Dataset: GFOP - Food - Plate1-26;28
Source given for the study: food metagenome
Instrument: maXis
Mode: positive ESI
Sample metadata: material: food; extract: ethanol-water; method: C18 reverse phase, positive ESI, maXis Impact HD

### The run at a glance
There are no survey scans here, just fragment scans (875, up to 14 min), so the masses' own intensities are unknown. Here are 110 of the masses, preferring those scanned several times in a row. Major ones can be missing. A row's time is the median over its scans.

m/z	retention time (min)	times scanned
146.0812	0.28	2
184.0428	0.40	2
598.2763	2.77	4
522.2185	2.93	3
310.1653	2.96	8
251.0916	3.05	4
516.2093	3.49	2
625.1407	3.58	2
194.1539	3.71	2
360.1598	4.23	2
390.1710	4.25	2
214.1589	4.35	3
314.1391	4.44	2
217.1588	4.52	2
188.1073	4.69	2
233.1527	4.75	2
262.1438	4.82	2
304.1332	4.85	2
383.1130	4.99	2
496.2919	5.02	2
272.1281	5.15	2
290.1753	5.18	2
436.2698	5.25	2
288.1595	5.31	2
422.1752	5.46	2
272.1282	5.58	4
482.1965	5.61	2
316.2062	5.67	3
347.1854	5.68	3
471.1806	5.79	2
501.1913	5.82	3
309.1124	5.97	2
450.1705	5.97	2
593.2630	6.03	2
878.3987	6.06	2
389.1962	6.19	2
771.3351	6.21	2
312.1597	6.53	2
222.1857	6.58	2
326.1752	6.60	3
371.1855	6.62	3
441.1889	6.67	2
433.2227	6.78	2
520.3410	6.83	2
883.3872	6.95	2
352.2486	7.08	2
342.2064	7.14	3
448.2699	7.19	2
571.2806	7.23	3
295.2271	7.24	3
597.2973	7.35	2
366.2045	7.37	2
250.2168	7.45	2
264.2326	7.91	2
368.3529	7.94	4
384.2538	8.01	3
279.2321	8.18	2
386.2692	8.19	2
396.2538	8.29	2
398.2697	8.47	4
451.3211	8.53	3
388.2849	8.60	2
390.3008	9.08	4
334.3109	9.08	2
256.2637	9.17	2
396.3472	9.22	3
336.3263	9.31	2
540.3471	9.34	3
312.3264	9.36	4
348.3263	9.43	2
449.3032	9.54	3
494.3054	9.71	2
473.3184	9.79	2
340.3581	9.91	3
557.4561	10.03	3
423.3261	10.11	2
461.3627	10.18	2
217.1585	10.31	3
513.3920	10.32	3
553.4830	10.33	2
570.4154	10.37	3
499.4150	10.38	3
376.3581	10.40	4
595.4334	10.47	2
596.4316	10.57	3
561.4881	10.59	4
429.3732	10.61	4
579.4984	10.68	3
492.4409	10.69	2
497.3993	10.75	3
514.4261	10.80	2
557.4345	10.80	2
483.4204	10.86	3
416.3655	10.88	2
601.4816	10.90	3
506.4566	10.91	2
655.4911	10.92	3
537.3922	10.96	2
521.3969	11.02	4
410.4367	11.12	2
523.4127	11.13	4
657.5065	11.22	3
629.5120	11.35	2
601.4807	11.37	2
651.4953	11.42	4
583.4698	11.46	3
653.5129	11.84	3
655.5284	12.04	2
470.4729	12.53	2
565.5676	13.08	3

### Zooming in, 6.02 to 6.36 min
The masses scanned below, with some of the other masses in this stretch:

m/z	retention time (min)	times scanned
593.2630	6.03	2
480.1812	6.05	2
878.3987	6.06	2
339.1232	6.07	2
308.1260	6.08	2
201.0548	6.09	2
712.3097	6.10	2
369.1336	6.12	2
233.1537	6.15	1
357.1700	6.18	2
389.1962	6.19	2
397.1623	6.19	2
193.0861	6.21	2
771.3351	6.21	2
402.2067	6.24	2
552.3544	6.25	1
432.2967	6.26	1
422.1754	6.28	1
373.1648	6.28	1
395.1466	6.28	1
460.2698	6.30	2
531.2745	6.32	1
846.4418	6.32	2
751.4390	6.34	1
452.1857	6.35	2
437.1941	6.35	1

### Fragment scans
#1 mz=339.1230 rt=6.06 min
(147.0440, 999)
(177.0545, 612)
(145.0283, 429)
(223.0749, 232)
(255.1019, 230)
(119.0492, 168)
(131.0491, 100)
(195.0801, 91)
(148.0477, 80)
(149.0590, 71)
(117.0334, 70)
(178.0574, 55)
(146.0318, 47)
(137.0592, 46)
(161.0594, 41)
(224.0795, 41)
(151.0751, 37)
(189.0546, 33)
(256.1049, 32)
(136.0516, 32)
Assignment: Demethoxycurcumin, C20H18O5, [M+H]+, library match (level 2). SMILES COc1cc(C=CC(=O)CC(=O)C=Cc2ccc(O)cc2)ccc1O.
Fragment ions: 117.0334 = C8H5O+; 119.0492 = C8H7O+ (piece *C=Cc1ccc(O)cc1); 131.0491 = C9H7O+; 137.0592 = C8H9O2+; 145.0283 = C9H5O2+; 147.0440 = C9H7O2+ coumaroyl acylium; 149.0590 = C9H9O2+; 151.0751 = C9H11O2+; 161.0594 = C10H9O2+ (piece *CC(=O)C=Cc1ccc(O)cc1); 177.0545 = C10H9O3+ feruloyl acylium; 189.0546 = C11H9O3+; 195.0801 = C14H11O+; 223.0749 = C15H11O2+; 255.1019 = C16H15O3+ loss of C4H4O2

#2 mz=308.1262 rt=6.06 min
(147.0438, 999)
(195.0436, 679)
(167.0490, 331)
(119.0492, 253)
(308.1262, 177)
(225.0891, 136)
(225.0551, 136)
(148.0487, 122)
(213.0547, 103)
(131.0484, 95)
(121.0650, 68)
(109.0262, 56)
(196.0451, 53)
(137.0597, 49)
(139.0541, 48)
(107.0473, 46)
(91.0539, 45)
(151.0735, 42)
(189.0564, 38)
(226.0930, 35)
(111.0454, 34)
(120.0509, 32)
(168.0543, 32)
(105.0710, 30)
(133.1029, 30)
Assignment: Ion formula probably C17H19NNaO3+. A better scan would help confirm this. Estimated probability 0.82.
Fragment ions: 91.0539 = C7H7+; 107.0473 = C5H8NaO+; 109.0262 = C4H6NaO2+; 119.0492 = C8H7O+; 121.0650 = C8H9O+; 131.0484 = C9H7O+; 137.0597 = C8H9O2+; 139.0541 = C11H7+; 147.0438 = C9H7O2+; 151.0735 = C7H12NaO2+; 167.0490 = C12H7O+; 195.0436 = C13H7O2+; 213.0547 = C13H9O3+ loss of C4H10NNa; 225.0551 = C14H9O3+; 225.0891 = C13H14NaO2+ loss of C4H5NO; 308.1262 = C17H19NNaO3+ precursor
Structure candidates for C17H19NO3 [M+Na]+, most likely first: 4-methyl-2-(naphthalene-2-carbonylamino)pentanoic acid, CC(C)CC(NC(=O)c1ccc2ccccc2c1)C(=O)O, p=0.06; 4-methyl-2-(naphthalene-1-carbonylamino)pentanoic acid, CC(C)CC(NC(=O)c1cccc2ccccc12)C(=O)O, p=0.04; none of these, p=0.90

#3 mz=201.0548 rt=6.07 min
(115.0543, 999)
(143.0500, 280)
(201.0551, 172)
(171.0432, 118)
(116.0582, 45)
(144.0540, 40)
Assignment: Ion formula probably C12H9O3+. The call may need more than this one scan. Estimated probability 0.84.
Fragment ions: 115.0543 = C9H7+ loss of C3H2O3; 143.0500 = C10H7O+ loss of C2H2O2; 171.0432 = C11H7O2+ loss of CH2O; 201.0551 = C12H9O3+ precursor

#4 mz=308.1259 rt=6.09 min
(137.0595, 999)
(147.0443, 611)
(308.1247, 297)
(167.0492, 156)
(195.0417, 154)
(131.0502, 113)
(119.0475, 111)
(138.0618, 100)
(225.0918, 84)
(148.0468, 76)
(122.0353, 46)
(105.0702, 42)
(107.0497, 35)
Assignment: Ion formula probably C17H19NNaO3+. Estimated probability 0.66.
Fragment ions: 105.0702 = C8H9+; 119.0475 = C6H8NaO+; 137.0595 = C8H9O2+; 147.0443 = C9H7O2+; 167.0492 = C12H7O+; 195.0417 = C11H8NaO2+; 225.0918 = C15H13O2+ loss of C2H6NNaO; 308.1247 = C17H19NNaO3+ precursor
Structure candidates for C17H19NO3 [M+Na]+, most likely first: Coclaurine, COc1cc2c(cc1O)C(Cc1ccc(O)cc1)NCC2, p=0.08; Piperine, O=C(C=CC=Cc1ccc2c(c1)OCO2)N1CCCCC1, p=0.05; none of these, p=0.87

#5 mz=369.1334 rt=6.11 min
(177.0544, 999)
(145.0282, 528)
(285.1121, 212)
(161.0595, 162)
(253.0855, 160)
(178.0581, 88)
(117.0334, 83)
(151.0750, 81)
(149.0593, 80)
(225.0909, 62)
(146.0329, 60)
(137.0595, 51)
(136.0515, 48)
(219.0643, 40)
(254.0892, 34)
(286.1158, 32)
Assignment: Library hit: curcumin; C21H20O6; [M+H]+; COc1cc(C=CC(=O)CC(=O)C=Cc2ccc(O)c(OC)c2)ccc1O. Could also be COc1cc(C=CC(=O)C=C(O)C=Cc2ccc(O)c(OC)c2)ccc1O.
Fragment ions: 117.0334 = C8H5O+; 137.0595 = C8H9O2+; 145.0282 = C9H5O2+; 149.0593 = C9H9O2+; 151.0750 = C9H11O2+; 161.0595 = C10H9O2+; 177.0544 = C10H9O3+; 219.0643 = C12H11O4+; 225.0909 = C15H13O2+; 253.0855 = C16H13O3+; 285.1121 = C17H17O4+ loss of C4H4O2

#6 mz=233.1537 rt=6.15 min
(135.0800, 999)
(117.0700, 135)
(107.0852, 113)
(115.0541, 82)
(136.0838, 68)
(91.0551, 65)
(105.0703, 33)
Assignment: The ion is C15H21O2+. Estimated probability 0.99.
Fragment ions: 91.0551 = C7H7+; 107.0852 = C8H11+; 115.0541 = C9H7+; 117.0700 = C9H9+; 135.0800 = C9H11O+ loss of C6H10O

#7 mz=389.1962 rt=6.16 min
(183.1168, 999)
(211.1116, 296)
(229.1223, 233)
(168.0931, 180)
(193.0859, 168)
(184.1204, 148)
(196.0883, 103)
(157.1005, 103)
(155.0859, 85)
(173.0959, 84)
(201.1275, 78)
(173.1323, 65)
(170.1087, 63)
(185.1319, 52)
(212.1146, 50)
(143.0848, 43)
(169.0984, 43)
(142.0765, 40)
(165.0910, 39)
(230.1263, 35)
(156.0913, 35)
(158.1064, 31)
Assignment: Ion C22H29O6+, likely [M+H]+ of C22H28O6; structure open. Estimated probability 0.83.
Fragment ions: 143.0848 = C11H11+; 155.0859 = C12H11+; 157.1005 = C12H13+; 168.0931 = C13H12+•; 173.0959 = C12H13O+; 173.1323 = C13H17+; 183.1168 = C14H15+; 185.1319 = C14H17+; 193.0859 = C11H13O3+; 196.0883 = C14H12O+•; 201.1275 = C14H17O+; 211.1116 = C15H15O+; 229.1223 = C15H17O2+

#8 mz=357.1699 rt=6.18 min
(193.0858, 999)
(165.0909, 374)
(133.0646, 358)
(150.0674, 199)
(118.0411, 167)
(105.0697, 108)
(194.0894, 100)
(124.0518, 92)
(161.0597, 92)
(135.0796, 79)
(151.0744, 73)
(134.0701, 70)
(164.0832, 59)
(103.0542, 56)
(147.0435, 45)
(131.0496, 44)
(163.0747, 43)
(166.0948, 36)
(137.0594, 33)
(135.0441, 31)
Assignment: 4-[2-(2,6-dimethoxy-4-prop-2-enylphenoxy)-1-hydroxypropyl]-2-methoxyphenol, C21H26O6, [M+H-H2O]+, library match (level 2). SMILES C=CCc1cc(OC)c(OC(C)C(O)c2ccc(O)c(OC)c2)c(OC)c1.
Fragment ions: 103.0542 = C8H7+; 105.0697 = C8H9+; 118.0411 = C8H6O+•; 131.0496 = C9H7O+; 133.0646 = C9H9O+; 135.0441 = C8H7O2+; 135.0796 = C9H11O+; 137.0594 = C8H9O2+; 147.0435 = C9H7O2+; 150.0674 = C9H10O2+•; 151.0744 = C9H11O2+; 161.0597 = C10H9O2+; 163.0747 = C10H11O2+; 165.0909 = C10H13O2+; 193.0858 = C11H13O3+ (piece *Oc1c(OC)cc(CC=C)cc1OC)

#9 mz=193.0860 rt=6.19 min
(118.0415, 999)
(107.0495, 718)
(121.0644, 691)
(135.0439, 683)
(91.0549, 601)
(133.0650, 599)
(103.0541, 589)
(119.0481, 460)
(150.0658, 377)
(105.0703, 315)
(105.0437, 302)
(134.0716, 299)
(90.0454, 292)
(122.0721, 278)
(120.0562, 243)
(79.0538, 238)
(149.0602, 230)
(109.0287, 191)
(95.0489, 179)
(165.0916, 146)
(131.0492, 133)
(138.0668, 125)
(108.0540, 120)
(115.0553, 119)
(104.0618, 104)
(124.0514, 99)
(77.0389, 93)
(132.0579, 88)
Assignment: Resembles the [M+H]+ spectrum of N-methylcorydaldine (COc1cc2c(cc1OC)C(=O)N(C)CC2, m/z 222.1125); the precursor differs by -CH3N. (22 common, 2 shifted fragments) Ion C11H13O3+, neutral C11H12O3. Treat the relationship as a lead only.
Fragment ions: 103.0541 = C8H7+ loss of C3H6O3; 104.0618 = C8H8+•; 105.0703 = C8H9+ loss of C3H4O3; 107.0495 = C7H7O+ loss of C4H6O2; 118.0415 = C8H6O+•; 120.0562 = C8H8O+•; 121.0644 = C8H9O+ loss of C3H4O2; 122.0721 = C8H10O+•; 131.0492 = C9H7O+ loss of C2H6O2; 133.0650 = C9H9O+ loss of C2H4O2; 134.0716 = C9H10O+•; 135.0439 = C8H7O2+ loss of C3H6O; 149.0602 = C9H9O2+ loss of C2H4O; 165.0916 = C10H13O2+ loss of CO

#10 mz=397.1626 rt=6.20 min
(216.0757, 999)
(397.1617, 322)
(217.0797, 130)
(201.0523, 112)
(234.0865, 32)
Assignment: [M+Na]+ of 4-[2-(2,6-dimethoxy-4-prop-2-enylphenoxy)-1-hydroxypropyl]-2-methoxyphenol (C21H26O6); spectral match. C=CCc1cc(OC)c(OC(C)C(O)c2ccc(O)c(OC)c2)c(OC)c1 Regioisomers cannot be ruled out by MS2.
Fragment ions: 201.0523 = C10H10NaO3+; 216.0757 = C11H13NaO3+•; 397.1617 = C21H26NaO6+ precursor

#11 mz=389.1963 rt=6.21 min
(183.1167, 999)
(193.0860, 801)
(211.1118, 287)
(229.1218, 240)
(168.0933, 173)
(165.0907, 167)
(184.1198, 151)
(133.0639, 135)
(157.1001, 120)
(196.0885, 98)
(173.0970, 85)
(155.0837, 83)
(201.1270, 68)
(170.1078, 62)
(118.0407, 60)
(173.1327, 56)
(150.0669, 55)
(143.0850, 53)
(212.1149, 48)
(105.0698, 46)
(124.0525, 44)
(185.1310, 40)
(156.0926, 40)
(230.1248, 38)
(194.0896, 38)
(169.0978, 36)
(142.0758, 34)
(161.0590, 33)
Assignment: Ion C22H29O6+, likely [M+H]+ of C22H28O6; structure open. Estimated probability 0.73.
Fragment ions: 105.0698 = C8H9+; 133.0639 = C9H9O+; 143.0850 = C11H11+; 165.0907 = C10H13O2+; 168.0933 = C13H12+•; 173.0970 = C12H13O+; 173.1327 = C13H17+; 183.1167 = C14H15+; 193.0860 = C11H13O3+; 201.1270 = C14H17O+; 211.1118 = C15H15O+; 229.1218 = C15H17O2+

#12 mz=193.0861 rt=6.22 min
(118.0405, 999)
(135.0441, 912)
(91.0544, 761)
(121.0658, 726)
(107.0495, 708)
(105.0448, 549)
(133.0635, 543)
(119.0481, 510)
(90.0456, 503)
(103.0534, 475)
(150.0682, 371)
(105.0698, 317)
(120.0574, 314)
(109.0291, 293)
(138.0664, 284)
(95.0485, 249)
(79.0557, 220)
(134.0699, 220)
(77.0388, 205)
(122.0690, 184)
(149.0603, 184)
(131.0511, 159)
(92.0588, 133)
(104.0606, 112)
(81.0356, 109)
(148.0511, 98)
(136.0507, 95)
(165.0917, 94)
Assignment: The ion is C11H13O3+. A better scan would help confirm this. Estimated probability 0.97.
Fragment ions: 77.0388 = C6H5+; 90.0456 = C7H6+•; 91.0544 = C7H7+; 95.0485 = C6H7O+ loss of C5H6O2; 103.0534 = C8H7+ loss of C3H6O3; 105.0698 = C8H9+ loss of C3H4O3; 107.0495 = C7H7O+ loss of C4H6O2; 109.0291 = C6H5O2+ loss of C5H8O; 118.0405 = C8H6O+•; 119.0481 = C8H7O+ loss of C3H6O2; 120.0574 = C8H8O+•; 135.0441 = C8H7O2+ loss of C3H6O; 149.0603 = C9H9O2+ loss of C2H4O; 150.0682 = C9H10O2+•; 165.0917 = C10H13O2+ loss of CO

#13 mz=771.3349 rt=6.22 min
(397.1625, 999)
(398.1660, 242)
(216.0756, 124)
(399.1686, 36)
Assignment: Comes out with scan 8, and together they fit one molecule, C21H26O6, as [M+H-H2O]+ there and [2M+Na]+ here. That would make the ion C42H52NaO12+.
Fragment ions: 216.0756 = C11H13NaO3+•; 397.1625 = C21H26NaO6+

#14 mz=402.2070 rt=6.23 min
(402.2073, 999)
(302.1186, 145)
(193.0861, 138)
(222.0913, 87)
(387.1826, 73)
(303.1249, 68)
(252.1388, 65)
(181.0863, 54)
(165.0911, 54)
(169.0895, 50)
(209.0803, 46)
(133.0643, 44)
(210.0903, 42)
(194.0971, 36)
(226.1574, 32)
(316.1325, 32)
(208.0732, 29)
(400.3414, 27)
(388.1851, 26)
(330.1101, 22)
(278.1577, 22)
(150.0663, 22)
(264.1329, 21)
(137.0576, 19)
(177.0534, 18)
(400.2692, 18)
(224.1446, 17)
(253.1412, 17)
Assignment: By mass alone: 165.0911 C10H13O2+.

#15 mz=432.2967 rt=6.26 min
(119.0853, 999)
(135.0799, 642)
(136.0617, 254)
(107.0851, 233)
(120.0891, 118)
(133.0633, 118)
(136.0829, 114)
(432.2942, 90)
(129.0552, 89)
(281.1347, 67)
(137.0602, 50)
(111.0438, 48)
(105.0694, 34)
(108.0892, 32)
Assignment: Candidate ion formulas, none certain: C23H38N5O3+, score 0.38. By mass alone: 137.0602 C8H9O2+, 136.0617 C5H6N5+, 129.0552 C6H9O3+, 119.0853 C9H11+, 107.0851 C8H11+. Commonly read as 136.0617 (protonated adenine), though other structures fit.

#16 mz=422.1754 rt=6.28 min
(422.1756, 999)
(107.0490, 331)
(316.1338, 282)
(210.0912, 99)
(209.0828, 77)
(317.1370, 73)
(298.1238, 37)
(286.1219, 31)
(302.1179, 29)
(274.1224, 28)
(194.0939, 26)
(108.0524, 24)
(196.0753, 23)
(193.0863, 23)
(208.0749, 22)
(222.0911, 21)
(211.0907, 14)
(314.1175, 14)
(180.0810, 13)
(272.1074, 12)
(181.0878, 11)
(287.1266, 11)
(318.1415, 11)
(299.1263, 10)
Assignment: Candidate ion formulas, none certain: C20H28N3O5S+, score 0.13. By mass alone: 107.0490 C7H7O+.

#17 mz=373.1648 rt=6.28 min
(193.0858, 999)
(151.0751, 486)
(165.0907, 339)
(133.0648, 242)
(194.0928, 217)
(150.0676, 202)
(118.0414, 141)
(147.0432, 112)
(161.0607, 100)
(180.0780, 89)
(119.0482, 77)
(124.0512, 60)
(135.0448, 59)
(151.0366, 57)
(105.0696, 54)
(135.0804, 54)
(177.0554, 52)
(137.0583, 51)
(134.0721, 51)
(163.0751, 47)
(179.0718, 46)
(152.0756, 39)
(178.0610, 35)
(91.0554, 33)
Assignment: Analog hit: 2-(4-Allyl-2,6-dimethoxyphenoxy)-1-(3,4,5-trimethoxyphenyl)-1-propanol | C=CCc1cc(OC)c(OC(C)C(O)c2cc(OC)c(OC)c(OC)c2)c(OC)c1 | [M+H-H2O]+ | delta -28.0313 | -C2H4. (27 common, 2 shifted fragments) That gives C21H25O6+. Treat the relationship as a lead only.
Fragment ions: 105.0696 = C8H9+; 118.0414 = C8H6O+•; 119.0482 = C8H7O+; 133.0648 = C9H9O+; 135.0448 = C8H7O2+; 135.0804 = C9H11O+; 150.0676 = C9H10O2+•; 151.0751 = C9H11O2+; 163.0751 = C10H11O2+; 165.0907 = C10H13O2+; 177.0554 = C10H9O3+; 193.0858 = C11H13O3+; 194.0928 = C11H14O3+•

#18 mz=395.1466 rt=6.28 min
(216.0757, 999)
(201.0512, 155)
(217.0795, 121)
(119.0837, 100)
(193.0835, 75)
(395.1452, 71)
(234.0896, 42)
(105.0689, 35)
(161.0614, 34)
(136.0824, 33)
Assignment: [M+Na]+ of C21H24O6; a weak lead is C=CCc1cc(OC)c(OC(C)C(O)c2ccc3c(c2)OCO3)c(OC)c1 or something close to it. Estimated probability 0.50.
Fragment ions: 193.0835 = C9H14NaO3+; 201.0512 = C10H10NaO3+; 216.0757 = C11H13NaO3+•; 395.1452 = C21H24NaO6+ precursor
Structure candidates for C21H24O6 [M+Na]+, most likely first: C=CCc1cc(OC)c(OC(C)C(O)c2ccc3c(c2)OCO3)c(OC)c1, p=0.35; none of these, p=0.65

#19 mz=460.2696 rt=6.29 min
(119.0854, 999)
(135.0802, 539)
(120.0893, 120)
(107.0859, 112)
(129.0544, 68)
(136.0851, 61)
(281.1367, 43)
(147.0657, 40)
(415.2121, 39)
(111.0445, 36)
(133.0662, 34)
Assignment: Ion formula probably C26H38NO6+. A better scan would help confirm this. Estimated probability 0.70.
Fragment ions: 107.0859 = C8H11+; 119.0854 = C9H11+; 129.0544 = C6H9O3+; 135.0802 = C9H11O+

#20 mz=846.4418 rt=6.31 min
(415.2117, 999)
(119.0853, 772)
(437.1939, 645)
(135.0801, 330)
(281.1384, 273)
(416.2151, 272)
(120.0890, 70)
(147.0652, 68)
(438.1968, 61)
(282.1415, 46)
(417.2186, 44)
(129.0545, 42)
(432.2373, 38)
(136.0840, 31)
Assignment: Ion formula probably C48H64NO12+. Another ion of the same compound would help confirm this. Estimated probability 0.73.
Fragment ions: 119.0853 = C9H11+; 129.0545 = C6H9O3+; 135.0801 = C9H11O+; 147.0652 = C6H11O4+; 281.1384 = C15H21O5+; 415.2117 = C24H31O6+

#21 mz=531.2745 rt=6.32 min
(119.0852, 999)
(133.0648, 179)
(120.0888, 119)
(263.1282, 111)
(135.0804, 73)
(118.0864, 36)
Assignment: By mass alone: 135.0804 C9H11O+, 119.0852 C9H11+.

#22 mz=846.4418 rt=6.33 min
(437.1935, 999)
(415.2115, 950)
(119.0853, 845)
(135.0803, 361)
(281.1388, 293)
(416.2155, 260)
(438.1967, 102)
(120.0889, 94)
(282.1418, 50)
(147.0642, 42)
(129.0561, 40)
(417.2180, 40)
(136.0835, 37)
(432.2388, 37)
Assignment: Ion formula probably C48H64NO12+. Another ion of the same compound would help confirm this. Estimated probability 0.74.
Fragment ions: 119.0853 = C9H11+; 135.0803 = C9H11O+; 147.0642 = C6H11O4+; 281.1388 = C15H21O5+; 415.2115 = C24H31O6+

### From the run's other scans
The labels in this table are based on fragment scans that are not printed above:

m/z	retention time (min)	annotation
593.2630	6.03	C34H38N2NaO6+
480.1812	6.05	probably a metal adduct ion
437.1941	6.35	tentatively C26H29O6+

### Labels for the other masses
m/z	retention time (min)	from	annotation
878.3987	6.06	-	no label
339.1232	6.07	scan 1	putatively Demethoxycurcumin, C20H18O5 [M+H]+
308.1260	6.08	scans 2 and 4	tentatively C17H19NNaO3+
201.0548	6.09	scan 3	tentatively C12H9O3+
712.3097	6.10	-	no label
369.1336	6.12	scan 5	putatively curcumin or an isomer, C21H20O6 [M+H]+
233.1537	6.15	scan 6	C15H21O2+
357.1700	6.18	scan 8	putatively 4-[2-(2,6-dimethoxy-4-prop-2-enylphenoxy)-1-hydroxypropyl]-2-methoxyphenol, C21H26O6 [M+H-H2O]+
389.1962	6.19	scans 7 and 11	probably C22H28O6 [M+H]+
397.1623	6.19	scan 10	putatively 4-[2-(2,6-dimethoxy-4-prop-2-enylphenoxy)-1-hydroxypropyl]-2-methoxyphenol, C21H26O6 [M+Na]+
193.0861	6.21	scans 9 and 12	probably C11H12O3 [M+H]+
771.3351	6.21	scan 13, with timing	probably [2M+Na]+ of the molecule that gives 397.1623 (C21H26O6)
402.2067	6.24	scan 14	no label
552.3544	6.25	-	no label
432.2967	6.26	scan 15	no label
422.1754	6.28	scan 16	no label
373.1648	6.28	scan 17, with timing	probably [M+H]+ of the molecule that gives 395.1466 (C21H24O6)
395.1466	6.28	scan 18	tentatively C=CCc1cc(OC)c(OC(C)C(O)c2ccc3c(c2)OCO3)c(OC)c1 or an isomer, C21H24O6 [M+Na]+
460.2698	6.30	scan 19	tentatively C26H38NO6+
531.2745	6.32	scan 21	no label
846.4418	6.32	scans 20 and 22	tentatively C48H64NO12+
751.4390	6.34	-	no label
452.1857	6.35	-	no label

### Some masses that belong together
- At 6.19 min, 2 masses probably come from one molecule, putatively 4-[2-(2,6-dimethoxy-4-prop-2-enylphenoxy)-1-hydroxypropyl]-2-methoxyphenol (C21H26O6): 397.1623 [M+Na]+ and 771.3351 [2M+Na]+.
- At 6.28 min, 2 masses probably come from one molecule, tentatively C=CCc1cc(OC)c(OC(C)C(O)c2ccc3c(c2)OCO3)c(OC)c1 or an isomer (C21H24O6): 395.1466 [M+Na]+ and 373.1648 [M+H]+.